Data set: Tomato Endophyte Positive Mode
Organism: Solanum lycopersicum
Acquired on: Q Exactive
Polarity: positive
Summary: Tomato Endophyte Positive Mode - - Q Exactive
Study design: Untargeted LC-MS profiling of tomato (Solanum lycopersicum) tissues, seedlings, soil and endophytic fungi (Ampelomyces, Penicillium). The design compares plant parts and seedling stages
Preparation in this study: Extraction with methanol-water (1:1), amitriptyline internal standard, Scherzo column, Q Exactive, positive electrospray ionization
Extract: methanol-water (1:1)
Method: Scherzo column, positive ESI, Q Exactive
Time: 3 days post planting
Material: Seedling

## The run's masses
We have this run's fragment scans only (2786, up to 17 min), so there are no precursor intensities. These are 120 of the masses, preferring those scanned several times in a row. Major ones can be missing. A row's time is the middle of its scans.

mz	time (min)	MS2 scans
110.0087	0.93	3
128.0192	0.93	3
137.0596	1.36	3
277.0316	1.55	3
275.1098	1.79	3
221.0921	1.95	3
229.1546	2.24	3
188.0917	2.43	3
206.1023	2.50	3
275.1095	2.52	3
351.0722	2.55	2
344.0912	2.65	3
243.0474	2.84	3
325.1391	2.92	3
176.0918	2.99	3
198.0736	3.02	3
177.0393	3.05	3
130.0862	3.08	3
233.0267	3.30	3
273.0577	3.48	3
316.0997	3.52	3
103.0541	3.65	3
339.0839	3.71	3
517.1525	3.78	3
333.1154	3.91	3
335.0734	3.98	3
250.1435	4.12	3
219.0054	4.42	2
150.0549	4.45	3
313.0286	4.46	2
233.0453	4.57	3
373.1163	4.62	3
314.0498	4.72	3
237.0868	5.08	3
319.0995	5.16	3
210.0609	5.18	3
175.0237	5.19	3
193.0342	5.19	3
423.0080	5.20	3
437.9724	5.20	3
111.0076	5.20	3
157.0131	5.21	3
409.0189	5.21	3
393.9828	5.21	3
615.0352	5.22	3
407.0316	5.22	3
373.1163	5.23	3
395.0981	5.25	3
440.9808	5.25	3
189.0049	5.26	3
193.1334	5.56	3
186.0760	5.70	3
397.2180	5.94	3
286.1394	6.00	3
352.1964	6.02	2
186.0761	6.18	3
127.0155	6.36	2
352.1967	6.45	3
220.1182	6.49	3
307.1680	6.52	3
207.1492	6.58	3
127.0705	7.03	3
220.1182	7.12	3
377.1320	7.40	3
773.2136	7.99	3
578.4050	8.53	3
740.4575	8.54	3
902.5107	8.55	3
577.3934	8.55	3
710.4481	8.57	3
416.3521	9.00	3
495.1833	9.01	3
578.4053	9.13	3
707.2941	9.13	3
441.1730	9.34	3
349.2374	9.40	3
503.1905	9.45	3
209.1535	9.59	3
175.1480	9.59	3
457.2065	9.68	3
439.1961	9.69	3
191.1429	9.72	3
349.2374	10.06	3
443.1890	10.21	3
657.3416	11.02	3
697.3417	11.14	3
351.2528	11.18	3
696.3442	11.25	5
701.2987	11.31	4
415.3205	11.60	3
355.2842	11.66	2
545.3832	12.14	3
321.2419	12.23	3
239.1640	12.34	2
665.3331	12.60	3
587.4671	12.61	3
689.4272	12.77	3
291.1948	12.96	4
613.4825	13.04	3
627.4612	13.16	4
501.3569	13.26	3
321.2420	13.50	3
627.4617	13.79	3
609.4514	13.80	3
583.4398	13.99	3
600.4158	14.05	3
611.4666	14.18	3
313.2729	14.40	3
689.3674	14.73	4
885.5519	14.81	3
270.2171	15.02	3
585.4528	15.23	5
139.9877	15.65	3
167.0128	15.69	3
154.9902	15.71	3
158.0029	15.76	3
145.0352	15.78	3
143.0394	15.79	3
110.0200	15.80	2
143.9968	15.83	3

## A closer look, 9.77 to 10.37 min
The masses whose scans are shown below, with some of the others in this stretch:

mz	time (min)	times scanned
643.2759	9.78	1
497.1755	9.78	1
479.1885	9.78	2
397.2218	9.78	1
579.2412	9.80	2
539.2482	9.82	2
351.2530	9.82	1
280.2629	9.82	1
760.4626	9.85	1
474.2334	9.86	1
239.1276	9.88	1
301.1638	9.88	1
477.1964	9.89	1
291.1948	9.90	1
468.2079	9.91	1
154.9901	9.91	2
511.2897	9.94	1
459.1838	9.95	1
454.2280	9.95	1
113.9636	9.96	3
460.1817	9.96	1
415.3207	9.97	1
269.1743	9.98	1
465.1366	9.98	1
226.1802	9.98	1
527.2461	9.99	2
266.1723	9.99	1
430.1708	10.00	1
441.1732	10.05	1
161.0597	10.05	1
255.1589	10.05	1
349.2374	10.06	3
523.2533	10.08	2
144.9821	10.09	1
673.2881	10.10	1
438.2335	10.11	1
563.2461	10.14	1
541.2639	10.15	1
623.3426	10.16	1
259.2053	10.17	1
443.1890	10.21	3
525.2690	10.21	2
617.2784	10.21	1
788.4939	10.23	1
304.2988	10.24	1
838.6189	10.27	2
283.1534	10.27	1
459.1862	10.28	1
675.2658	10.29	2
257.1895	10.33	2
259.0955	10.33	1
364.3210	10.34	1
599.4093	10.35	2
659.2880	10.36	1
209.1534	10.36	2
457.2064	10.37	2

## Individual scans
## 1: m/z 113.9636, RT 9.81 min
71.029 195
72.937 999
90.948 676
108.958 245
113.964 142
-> Reads as iron adduct ion (FeC2H4NO+). Estimated probability 0.97.

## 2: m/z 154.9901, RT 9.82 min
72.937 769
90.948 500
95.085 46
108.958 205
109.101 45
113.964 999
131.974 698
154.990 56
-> Likely inorganic or metal-containing ion. Estimated probability 0.80.

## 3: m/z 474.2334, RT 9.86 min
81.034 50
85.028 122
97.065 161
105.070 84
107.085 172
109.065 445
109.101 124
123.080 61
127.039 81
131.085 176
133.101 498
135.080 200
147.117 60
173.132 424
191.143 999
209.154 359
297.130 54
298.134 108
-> Ion C22H36NO10+, likely [M+NH4]+ of C22H32O10; structure open. Estimated probability 0.98.
Peak formulas, by exact mass: 81.034 C5H5O+ | 85.028 C4H5O2+ | 97.065 C6H9O+ | 105.070 C8H9+ | 107.085 C8H11+ | 109.065 C7H9O+ | 109.101 C8H13+ | 123.080 C8H11O+ | 127.039 C6H7O3+ | 131.085 C10H11+ | 133.101 C10H13+ | 135.080 C9H11O+ | 147.117 C11H15+ | 173.132 C13H17+ | 191.143 C13H19O+ | 209.154 C13H21O2+

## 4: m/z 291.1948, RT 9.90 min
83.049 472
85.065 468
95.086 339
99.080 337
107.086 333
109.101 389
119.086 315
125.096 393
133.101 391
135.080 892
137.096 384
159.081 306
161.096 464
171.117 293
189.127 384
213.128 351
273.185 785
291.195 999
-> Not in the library, but it fragments like Medrysone (CC(=O)C1CCC2C3CC(C)C4=CC(=O)CCC4(C)C3C(O)CC12C) offset by -54.0470 = -C4H6. Likely C18H26O3, observed as [M+H]+. The scaffold is a hypothesis.
Peak formulas, by exact mass: 83.049 C5H7O+ | 85.065 C5H9O+ | 95.086 C7H11+ (C11H16O3 lost) | 107.086 C8H11+ (C10H16O3 lost) | 109.101 C8H13+ (C10H14O3 lost) | 119.086 C9H11+ (C9H16O3 lost) | 133.101 C10H13+ (C8H14O3 lost) | 135.080 C9H11O+ (C9H16O2 lost) | 137.096 C9H13O+ (C9H14O2 lost) | 161.096 C11H13O+ (C7H14O2 lost) | 171.117 C13H15+ (C5H12O3 lost) | 189.127 C13H17O+ (C5H10O2 lost) | 273.185 C18H25O2+ (H2O lost) | 291.195 C18H27O3+ (precursor)

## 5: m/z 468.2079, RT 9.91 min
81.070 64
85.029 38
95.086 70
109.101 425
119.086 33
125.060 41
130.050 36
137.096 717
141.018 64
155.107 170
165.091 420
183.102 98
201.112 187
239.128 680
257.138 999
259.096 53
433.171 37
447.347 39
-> Ion C19H34NO12+, likely [M+NH4]+ of C19H30O12; structure open. Estimated probability 0.98. Class: Fatty Acyls.
Peak formulas, by exact mass: 81.070 C6H9+ | 95.086 C7H11+ | 109.101 C8H13+ | 125.060 C7H9O2+ | 137.096 C9H13O+ | 141.018 C6H5O4+ | 155.107 C9H15O2+ | 165.091 C10H13O2+ | 183.102 C10H15O3+ | 201.112 C10H17O4+ | 239.128 C13H19O4+ | 257.138 C13H21O5+

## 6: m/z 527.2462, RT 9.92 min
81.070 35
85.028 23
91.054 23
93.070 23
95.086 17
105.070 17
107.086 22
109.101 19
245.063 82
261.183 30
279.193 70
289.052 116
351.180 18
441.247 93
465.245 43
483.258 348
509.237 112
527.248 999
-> Ion C24H40NaO11+, likely [M+Na]+ of C24H40O11; structure open. Estimated probability 0.82.
Peak formulas, by exact mass: 81.070 C6H9+ | 85.028 C4H5O2+ | 91.054 C7H7+ | 93.070 C7H9+ | 95.086 C7H11+ | 105.070 C8H9+ | 107.086 C8H11+ | 109.101 C8H13+ | 245.063 C8H14NaO7+ | 261.183 C15H26NaO2+ | 279.193 C15H28NaO3+ | 289.052 C9H14NaO9+ | 351.180 C19H27O6+ | 465.245 C23H38NaO8+ (CH2O3 lost) | 483.258 C23H40NaO9+ (CO2 lost) | 509.237 C24H38NaO10+ (H2O lost) | 527.248 C24H40NaO11+ (precursor)

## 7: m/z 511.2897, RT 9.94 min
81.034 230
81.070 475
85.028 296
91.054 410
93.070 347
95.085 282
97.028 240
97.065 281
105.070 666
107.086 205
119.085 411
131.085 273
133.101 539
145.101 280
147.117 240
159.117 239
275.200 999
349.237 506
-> The ion is C27H43O9+. Estimated probability 0.93.
Peak formulas, by exact mass: 81.034 C5H5O+ | 81.070 C6H9+ | 85.028 C4H5O2+ | 91.054 C7H7+ | 93.070 C7H9+ | 95.085 C7H11+ | 97.028 C5H5O2+ | 97.065 C6H9O+ | 105.070 C8H9+ | 107.086 C8H11+ | 119.085 C9H11+ | 131.085 C10H11+ | 133.101 C10H13+ | 145.101 C11H13+ | 147.117 C11H15+ | 159.117 C12H15+ | 275.200 C18H27O2+ | 349.237 C21H33O4+ (C6H10O5 lost)

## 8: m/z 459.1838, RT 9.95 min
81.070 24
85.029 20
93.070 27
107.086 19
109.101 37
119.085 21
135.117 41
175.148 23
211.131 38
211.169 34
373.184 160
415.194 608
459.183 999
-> Best ion formula, uncertain: C19H32NaO11+. This ion alone may not settle the call. Estimated probability 0.74.
Peak formulas, by exact mass: 93.070 C7H9+ | 109.101 C8H13+ | 135.117 C10H15+ | 211.131 C10H20NaO3+ | 211.169 C13H23O2+ | 373.184 C16H30NaO8+ (C3H2O3 lost) | 415.194 C18H32NaO9+ (CO2 lost) | 459.183 C19H32NaO11+ (precursor)

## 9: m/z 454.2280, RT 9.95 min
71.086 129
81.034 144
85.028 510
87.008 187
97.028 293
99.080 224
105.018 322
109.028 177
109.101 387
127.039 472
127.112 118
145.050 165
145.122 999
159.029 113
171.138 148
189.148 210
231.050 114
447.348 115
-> Ion C19H36NO11+, likely [M+NH4]+ of C19H32O11; structure open. Estimated probability 0.93.
Peak formulas, by exact mass: 71.086 C5H11+ | 81.034 C5H5O+ | 85.028 C4H5O2+ | 87.008 C3H3O3+ | 97.028 C5H5O2+ | 99.080 C6H11O+ | 105.018 C3H5O4+ | 109.028 C6H5O2+ | 109.101 C8H13+ | 127.039 C6H7O3+ | 127.112 C8H15O+ | 145.050 C6H9O4+ | 145.122 C8H17O2+ | 159.029 C6H7O5+ | 171.138 C10H19O2+ | 189.148 C10H21O3+ | 231.050 C9H11O7+

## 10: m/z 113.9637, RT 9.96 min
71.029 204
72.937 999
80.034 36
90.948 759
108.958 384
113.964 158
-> Reads as iron adduct ion (FeC2H4NO+). Estimated probability 0.97.

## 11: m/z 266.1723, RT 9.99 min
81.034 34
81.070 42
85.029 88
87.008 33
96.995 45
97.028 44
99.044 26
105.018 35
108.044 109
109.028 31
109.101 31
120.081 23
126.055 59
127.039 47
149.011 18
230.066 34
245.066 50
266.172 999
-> [M+Na]+ of C13H25NO3; a weak lead is N-Undecanoylglycine, CCCCCCCCCCC(=O)NCC(=O)O or something close to it. This ion alone may not settle the call. Estimated probability 0.52.
Peak formulas, by exact mass: 81.034 C5H5O+ | 81.070 C6H9+ (C7H16NNaO3 lost) | 85.029 C4H5O2+ (C9H20NNaO lost) | 87.008 C3H3O3+ (C10H22NNa lost) | 97.028 C5H5O2+ | 99.044 C5H7O2+ (C8H18NNaO lost) | 108.044 C6H6NO+ | 109.028 C6H5O2+ | 109.101 C8H13+ (C5H12NNaO3 lost) | 120.081 C8H10N+ | 126.055 C6H8NO2+ | 127.039 C6H7O3+ | 266.172 C13H25NNaO3+ (precursor)

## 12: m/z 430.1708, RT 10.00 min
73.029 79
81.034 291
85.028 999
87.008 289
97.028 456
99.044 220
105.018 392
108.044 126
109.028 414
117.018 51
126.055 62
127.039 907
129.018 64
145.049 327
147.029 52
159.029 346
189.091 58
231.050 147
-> [M+NH4]+ of C19H24O10; a weak lead is C=CCc1ccc(OC2OC(COC(=O)CC(=O)O)C(O)C(O)C2O)c(OC)c1 or something close to it. Estimated probability 0.50.
Structure candidates for C19H24O10 [M+NH4]+, most likely first: 0.26 C=CCc1ccc(OC2OC(COC(=O)CC(=O)O)C(O)C(O)C2O)c(OC)c1 | 0.74 other
Peak formulas, by exact mass: 73.029 C3H5O2+ | 81.034 C5H5O+ | 85.028 C4H5O2+ | 87.008 C3H3O3+ | 97.028 C5H5O2+ | 99.044 C5H7O2+ | 105.018 C3H5O4+ | 109.028 C6H5O2+ | 117.018 C4H5O4+ | 127.039 C6H7O3+ | 129.018 C5H5O4+ | 145.049 C6H9O4+ | 147.029 C5H7O5+ | 159.029 C6H7O5+ | 189.091 C12H13O2+ | 231.050 C9H11O7+ (C10H17NO3 lost)

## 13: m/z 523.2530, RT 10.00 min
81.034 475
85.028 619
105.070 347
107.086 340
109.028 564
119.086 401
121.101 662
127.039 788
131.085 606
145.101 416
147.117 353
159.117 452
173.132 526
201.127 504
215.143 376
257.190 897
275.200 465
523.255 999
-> Best ion formula, uncertain: C27H39O10+. A better scan would help confirm this. Estimated probability 0.88.
Peak formulas, by exact mass: 81.034 C5H5O+ | 85.028 C4H5O2+ | 105.070 C8H9+ | 107.086 C8H11+ | 109.028 C6H5O2+ | 119.086 C9H11+ | 121.101 C9H13+ | 127.039 C6H7O3+ | 131.085 C10H11+ | 145.101 C11H13+ | 147.117 C11H15+ | 159.117 C12H15+ | 173.132 C13H17+ | 201.127 C14H17O+ | 215.143 C15H19O+ | 257.190 C18H25O+ | 275.200 C18H27O2+ | 523.255 C27H39O10+ (precursor)

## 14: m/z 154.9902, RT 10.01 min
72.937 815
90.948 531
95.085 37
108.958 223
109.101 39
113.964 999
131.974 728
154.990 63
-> Likely inorganic or metal-containing ion. Estimated probability 0.80.

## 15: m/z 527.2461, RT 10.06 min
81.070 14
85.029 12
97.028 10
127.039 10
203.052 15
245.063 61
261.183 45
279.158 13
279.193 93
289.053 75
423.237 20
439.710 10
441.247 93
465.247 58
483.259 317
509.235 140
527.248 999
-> Ion C24H40NaO11+, likely [M+Na]+ of C24H40O11; structure open. Estimated probability 0.72.
Peak formulas, by exact mass: 81.070 C6H9+ | 203.052 C6H12NaO6+ | 245.063 C8H14NaO7+ | 261.183 C15H26NaO2+ | 279.158 C16H23O4+ | 279.193 C15H28NaO3+ | 289.053 C9H14NaO9+ | 423.237 C23H35O7+ | 465.247 C23H38NaO8+ (CH2O3 lost) | 509.235 C24H38NaO10+ (H2O lost) | 527.248 C24H40NaO11+ (precursor)

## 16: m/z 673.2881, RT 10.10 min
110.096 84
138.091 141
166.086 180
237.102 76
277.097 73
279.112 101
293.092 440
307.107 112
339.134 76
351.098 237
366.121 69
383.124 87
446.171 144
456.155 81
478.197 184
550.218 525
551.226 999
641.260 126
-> Ion C36H41N4O9+, likely [M+H]+ of C36H40N4O9; structure open. Estimated probability 0.98. Class: Tetrapyrroles and derivatives.
Peak formulas, by exact mass: 110.096 C7H12N+ | 138.091 C8H12NO+ | 166.086 C9H12NO2+ | 237.102 C15H13N2O+ | 277.097 C17H13N2O2+ | 279.112 C17H15N2O2+ | 293.092 C17H13N2O3+ | 307.107 C18H15N2O3+ | 339.134 C19H19N2O4+ | 351.098 C19H15N2O5+ | 383.124 C20H19N2O6+ | 446.171 C25H24N3O5+ | 456.155 C26H22N3O5+ | 478.197 C26H28N3O6+ (C10H13NO3 lost) | 550.218 C29H32N3O8+ (C7H9NO lost) | 641.260 C35H37N4O8+ (CH4O lost)

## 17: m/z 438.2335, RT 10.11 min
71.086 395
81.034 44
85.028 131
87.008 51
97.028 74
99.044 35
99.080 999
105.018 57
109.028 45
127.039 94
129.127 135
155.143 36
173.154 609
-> Ion C19H36NO10+, likely [M+NH4]+ of C19H32O10; structure open. Estimated probability 0.98.
Peak formulas, by exact mass: 71.086 C5H11+ | 81.034 C5H5O+ | 85.028 C4H5O2+ | 87.008 C3H3O3+ | 97.028 C5H5O2+ | 99.080 C6H11O+ | 105.018 C3H5O4+ | 109.028 C6H5O2+ | 127.039 C6H7O3+ | 129.127 C8H17O+ | 173.154 C10H21O2+

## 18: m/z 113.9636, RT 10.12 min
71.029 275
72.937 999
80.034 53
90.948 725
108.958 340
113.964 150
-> Reads as iron adduct ion (FeC2H4NO+). Estimated probability 0.97.

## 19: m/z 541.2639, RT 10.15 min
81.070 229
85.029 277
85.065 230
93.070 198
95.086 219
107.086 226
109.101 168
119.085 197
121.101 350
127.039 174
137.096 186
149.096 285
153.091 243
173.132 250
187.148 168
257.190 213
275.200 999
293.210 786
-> Ion C27H41O11+, likely [M+H]+ of C27H40O11; structure open. Estimated probability 0.80.
Peak formulas, by exact mass: 81.070 C6H9+ | 85.029 C4H5O2+ | 85.065 C5H9O+ | 93.070 C7H9+ | 95.086 C7H11+ | 107.086 C8H11+ | 109.101 C8H13+ | 119.085 C9H11+ | 121.101 C9H13+ | 127.039 C6H7O3+ | 137.096 C9H13O+ | 149.096 C10H13O+ | 153.091 C9H13O2+ | 173.132 C13H17+ | 187.148 C14H19+ | 257.190 C18H25O+ | 275.200 C18H27O2+ | 293.210 C18H29O3+

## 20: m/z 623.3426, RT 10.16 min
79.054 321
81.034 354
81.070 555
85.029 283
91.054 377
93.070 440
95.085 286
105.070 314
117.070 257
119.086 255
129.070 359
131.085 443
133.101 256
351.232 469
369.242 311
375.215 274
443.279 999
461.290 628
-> The ion is C33H51O11+. Estimated probability 0.99.
Peak formulas, by exact mass: 79.054 C6H7+ | 81.034 C5H5O+ | 81.070 C6H9+ | 85.029 C4H5O2+ | 91.054 C7H7+ | 93.070 C7H9+ | 95.085 C7H11+ | 105.070 C8H9+ | 117.070 C9H9+ | 119.086 C9H11+ | 129.070 C10H9+ | 131.085 C10H11+ | 133.101 C10H13+ | 351.232 C24H31O2+ | 369.242 C24H33O3+ | 443.279 C27H39O5+ (C6H12O6 lost) | 461.290 C27H41O6+ (C6H10O5 lost)

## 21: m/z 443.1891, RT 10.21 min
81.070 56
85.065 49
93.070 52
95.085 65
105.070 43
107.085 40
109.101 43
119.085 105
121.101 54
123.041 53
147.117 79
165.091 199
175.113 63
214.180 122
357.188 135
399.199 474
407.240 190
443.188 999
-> Ion C19H32NaO10+, likely [M+Na]+ of C19H32O10; structure open. Estimated probability 0.89.
Peak formulas, by exact mass: 81.070 C6H9+ | 85.065 C5H9O+ | 93.070 C7H9+ | 95.085 C7H11+ | 105.070 C8H9+ | 107.085 C8H11+ | 109.101 C8H13+ | 119.085 C9H11+ | 121.101 C9H13+ | 123.041 C5H8NaO2+ | 147.117 C11H15+ | 165.091 C10H13O2+ | 175.113 C12H15O+ | 357.188 C16H30NaO7+ (C3H2O3 lost) | 399.199 C18H32NaO8+ (CO2 lost) | 443.188 C19H32NaO10+ (precursor)

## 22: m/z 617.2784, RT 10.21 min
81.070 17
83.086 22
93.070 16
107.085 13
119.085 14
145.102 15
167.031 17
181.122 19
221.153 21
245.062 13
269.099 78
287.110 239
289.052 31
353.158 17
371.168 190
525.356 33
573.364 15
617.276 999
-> Ion C27H46NaO14+, likely [M+Na]+ of C27H46O14; structure open. Estimated probability 0.96.
Peak formulas, by exact mass: 81.070 C6H9+ | 83.086 C6H11+ | 93.070 C7H9+ | 107.085 C8H11+ | 119.085 C9H11+ | 145.102 C11H13+ | 167.031 C6H8NaO4+ | 181.122 C11H17O2+ | 221.153 C14H21O2+ | 245.062 C8H14NaO7+ | 269.099 C11H18NaO6+ | 287.110 C11H20NaO7+ | 289.052 C9H14NaO9+ | 371.168 C16H28NaO8+ | 617.276 C27H46NaO14+ (precursor)

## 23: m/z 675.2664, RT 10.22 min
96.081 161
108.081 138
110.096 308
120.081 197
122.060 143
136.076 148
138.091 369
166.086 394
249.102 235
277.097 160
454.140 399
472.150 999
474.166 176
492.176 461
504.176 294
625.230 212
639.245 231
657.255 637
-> Ion C35H39N4O10+, likely [M+H]+ of C35H38N4O10; structure open. Estimated probability 0.88.
Peak formulas, by exact mass: 96.081 C6H10N+ | 108.081 C7H10N+ | 110.096 C7H12N+ | 120.081 C8H10N+ | 122.060 C7H8NO+ | 136.076 C8H10NO+ | 138.091 C8H12NO+ | 166.086 C9H12NO2+ | 249.102 C16H13N2O+ | 277.097 C17H13N2O2+ | 454.140 C26H20N3O5+ | 472.150 C26H22N3O6+ | 474.166 C26H24N3O6+ | 492.176 C26H26N3O7+ (C9H13NO3 lost) | 504.176 C27H26N3O7+ (C8H13NO3 lost) | 625.230 C34H33N4O8+ | 639.245 C35H35N4O8+ (2 H2O lost) | 657.255 C35H37N4O9+ (H2O lost)

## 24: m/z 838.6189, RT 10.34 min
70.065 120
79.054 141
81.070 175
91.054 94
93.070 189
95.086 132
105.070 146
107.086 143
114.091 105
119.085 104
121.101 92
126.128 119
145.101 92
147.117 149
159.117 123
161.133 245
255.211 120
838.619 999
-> Fragments with one fitting formula: 161.133 C12H17+, 159.117 C12H15+, 147.117 C11H15+, 145.101 C11H13+, 126.128 C8H16N+, 121.101 C9H13+, 119.085 C9H11+, 114.091 C6H12NO+, 107.086 C8H11+, 105.070 C8H9+, 95.086 C7H11+, 93.070 C7H9+, 91.054 C7H7+, 81.070 C6H9+, 79.054 C6H7+, 70.065 C4H8N+. Possible markers: 91.054 (benzyl or tropylium), 70.065 (proline immonium).

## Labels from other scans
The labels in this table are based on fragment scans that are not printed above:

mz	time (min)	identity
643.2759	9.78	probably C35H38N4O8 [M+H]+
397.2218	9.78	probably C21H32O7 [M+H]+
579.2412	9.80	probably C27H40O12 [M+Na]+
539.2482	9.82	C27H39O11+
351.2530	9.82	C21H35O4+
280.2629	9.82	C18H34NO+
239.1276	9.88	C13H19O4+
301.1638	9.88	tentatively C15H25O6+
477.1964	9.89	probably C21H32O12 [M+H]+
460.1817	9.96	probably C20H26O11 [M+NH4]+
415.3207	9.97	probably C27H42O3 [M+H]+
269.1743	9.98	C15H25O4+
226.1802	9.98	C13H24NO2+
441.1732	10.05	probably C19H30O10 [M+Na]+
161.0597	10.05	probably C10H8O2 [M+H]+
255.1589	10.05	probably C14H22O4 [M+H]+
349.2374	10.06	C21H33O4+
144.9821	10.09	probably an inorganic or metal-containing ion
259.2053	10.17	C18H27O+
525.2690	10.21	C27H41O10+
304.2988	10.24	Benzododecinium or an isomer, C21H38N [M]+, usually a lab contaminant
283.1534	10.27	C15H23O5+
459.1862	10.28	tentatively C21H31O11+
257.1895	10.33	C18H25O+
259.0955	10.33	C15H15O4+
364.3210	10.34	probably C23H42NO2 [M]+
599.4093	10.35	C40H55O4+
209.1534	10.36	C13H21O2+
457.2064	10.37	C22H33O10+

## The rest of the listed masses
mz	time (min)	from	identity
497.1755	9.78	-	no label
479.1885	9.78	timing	probably [M+Na]+ of the molecule that gives 474.2334 (C22H32O10)
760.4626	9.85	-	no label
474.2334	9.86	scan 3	probably C22H32O10 [M+NH4]+
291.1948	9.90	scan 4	probably C18H26O3 [M+H]+
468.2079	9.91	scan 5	probably C19H30O12 [M+NH4]+
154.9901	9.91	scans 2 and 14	probably an inorganic or metal-containing ion
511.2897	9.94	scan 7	C27H43O9+
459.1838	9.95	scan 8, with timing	probably [M+Na]+ of the molecule that gives 454.2280 (C19H32O11)
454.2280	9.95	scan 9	probably C19H32O11 [M+NH4]+
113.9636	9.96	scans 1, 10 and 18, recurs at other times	probably an iron adduct ion (perhaps background, or a peak's tail)
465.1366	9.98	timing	probably [M+Na]+ of the molecule that gives 460.1817 (C20H26O11)
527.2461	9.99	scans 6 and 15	probably C24H40O11 [M+Na]+
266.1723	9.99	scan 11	tentatively N-Undecanoylglycine or an isomer, C13H25NO3 [M+Na]+
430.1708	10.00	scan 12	tentatively C=CCc1ccc(OC2OC(COC(=O)CC(=O)O)C(O)C(O)C2O)c(OC)c1 or an isomer, C19H24O10 [M+NH4]+
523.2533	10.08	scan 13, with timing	probably [M+H-H2O]+ of the molecule that gives 541.2639 (C27H40O11)
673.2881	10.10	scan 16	probably C36H40N4O9 [M+H]+
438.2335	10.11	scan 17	probably C19H32O10 [M+NH4]+
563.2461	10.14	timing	probably [M+Na]+ of the molecule that gives 541.2639 (C27H40O11)
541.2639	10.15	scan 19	probably C27H40O11 [M+H]+
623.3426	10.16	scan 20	C33H51O11+
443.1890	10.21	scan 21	probably C19H32O10 [M+Na]+
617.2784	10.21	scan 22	probably C27H46O14 [M+Na]+
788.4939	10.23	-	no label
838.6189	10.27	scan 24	no label
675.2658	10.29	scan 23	probably C35H38N4O10 [M+H]+
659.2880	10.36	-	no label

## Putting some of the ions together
- At 9.86 min, 2 masses probably come from one molecule, C22H32O10: 474.2334 [M+NH4]+ and 479.1885 [M+Na]+.
- At 9.95 min, 2 masses probably come from one molecule, C19H32O11: 454.2280 [M+NH4]+ and 459.1838 [M+Na]+.
- At 9.96 min, 2 masses probably come from one molecule, C20H26O11: 460.1817 [M+NH4]+ and 465.1366 [M+Na]+.
- At 10.15 min, 3 masses probably come from one molecule, C27H40O11: 541.2639 [M+H]+, 563.2461 [M+Na]+ and 523.2533 [M+H-H2O]+.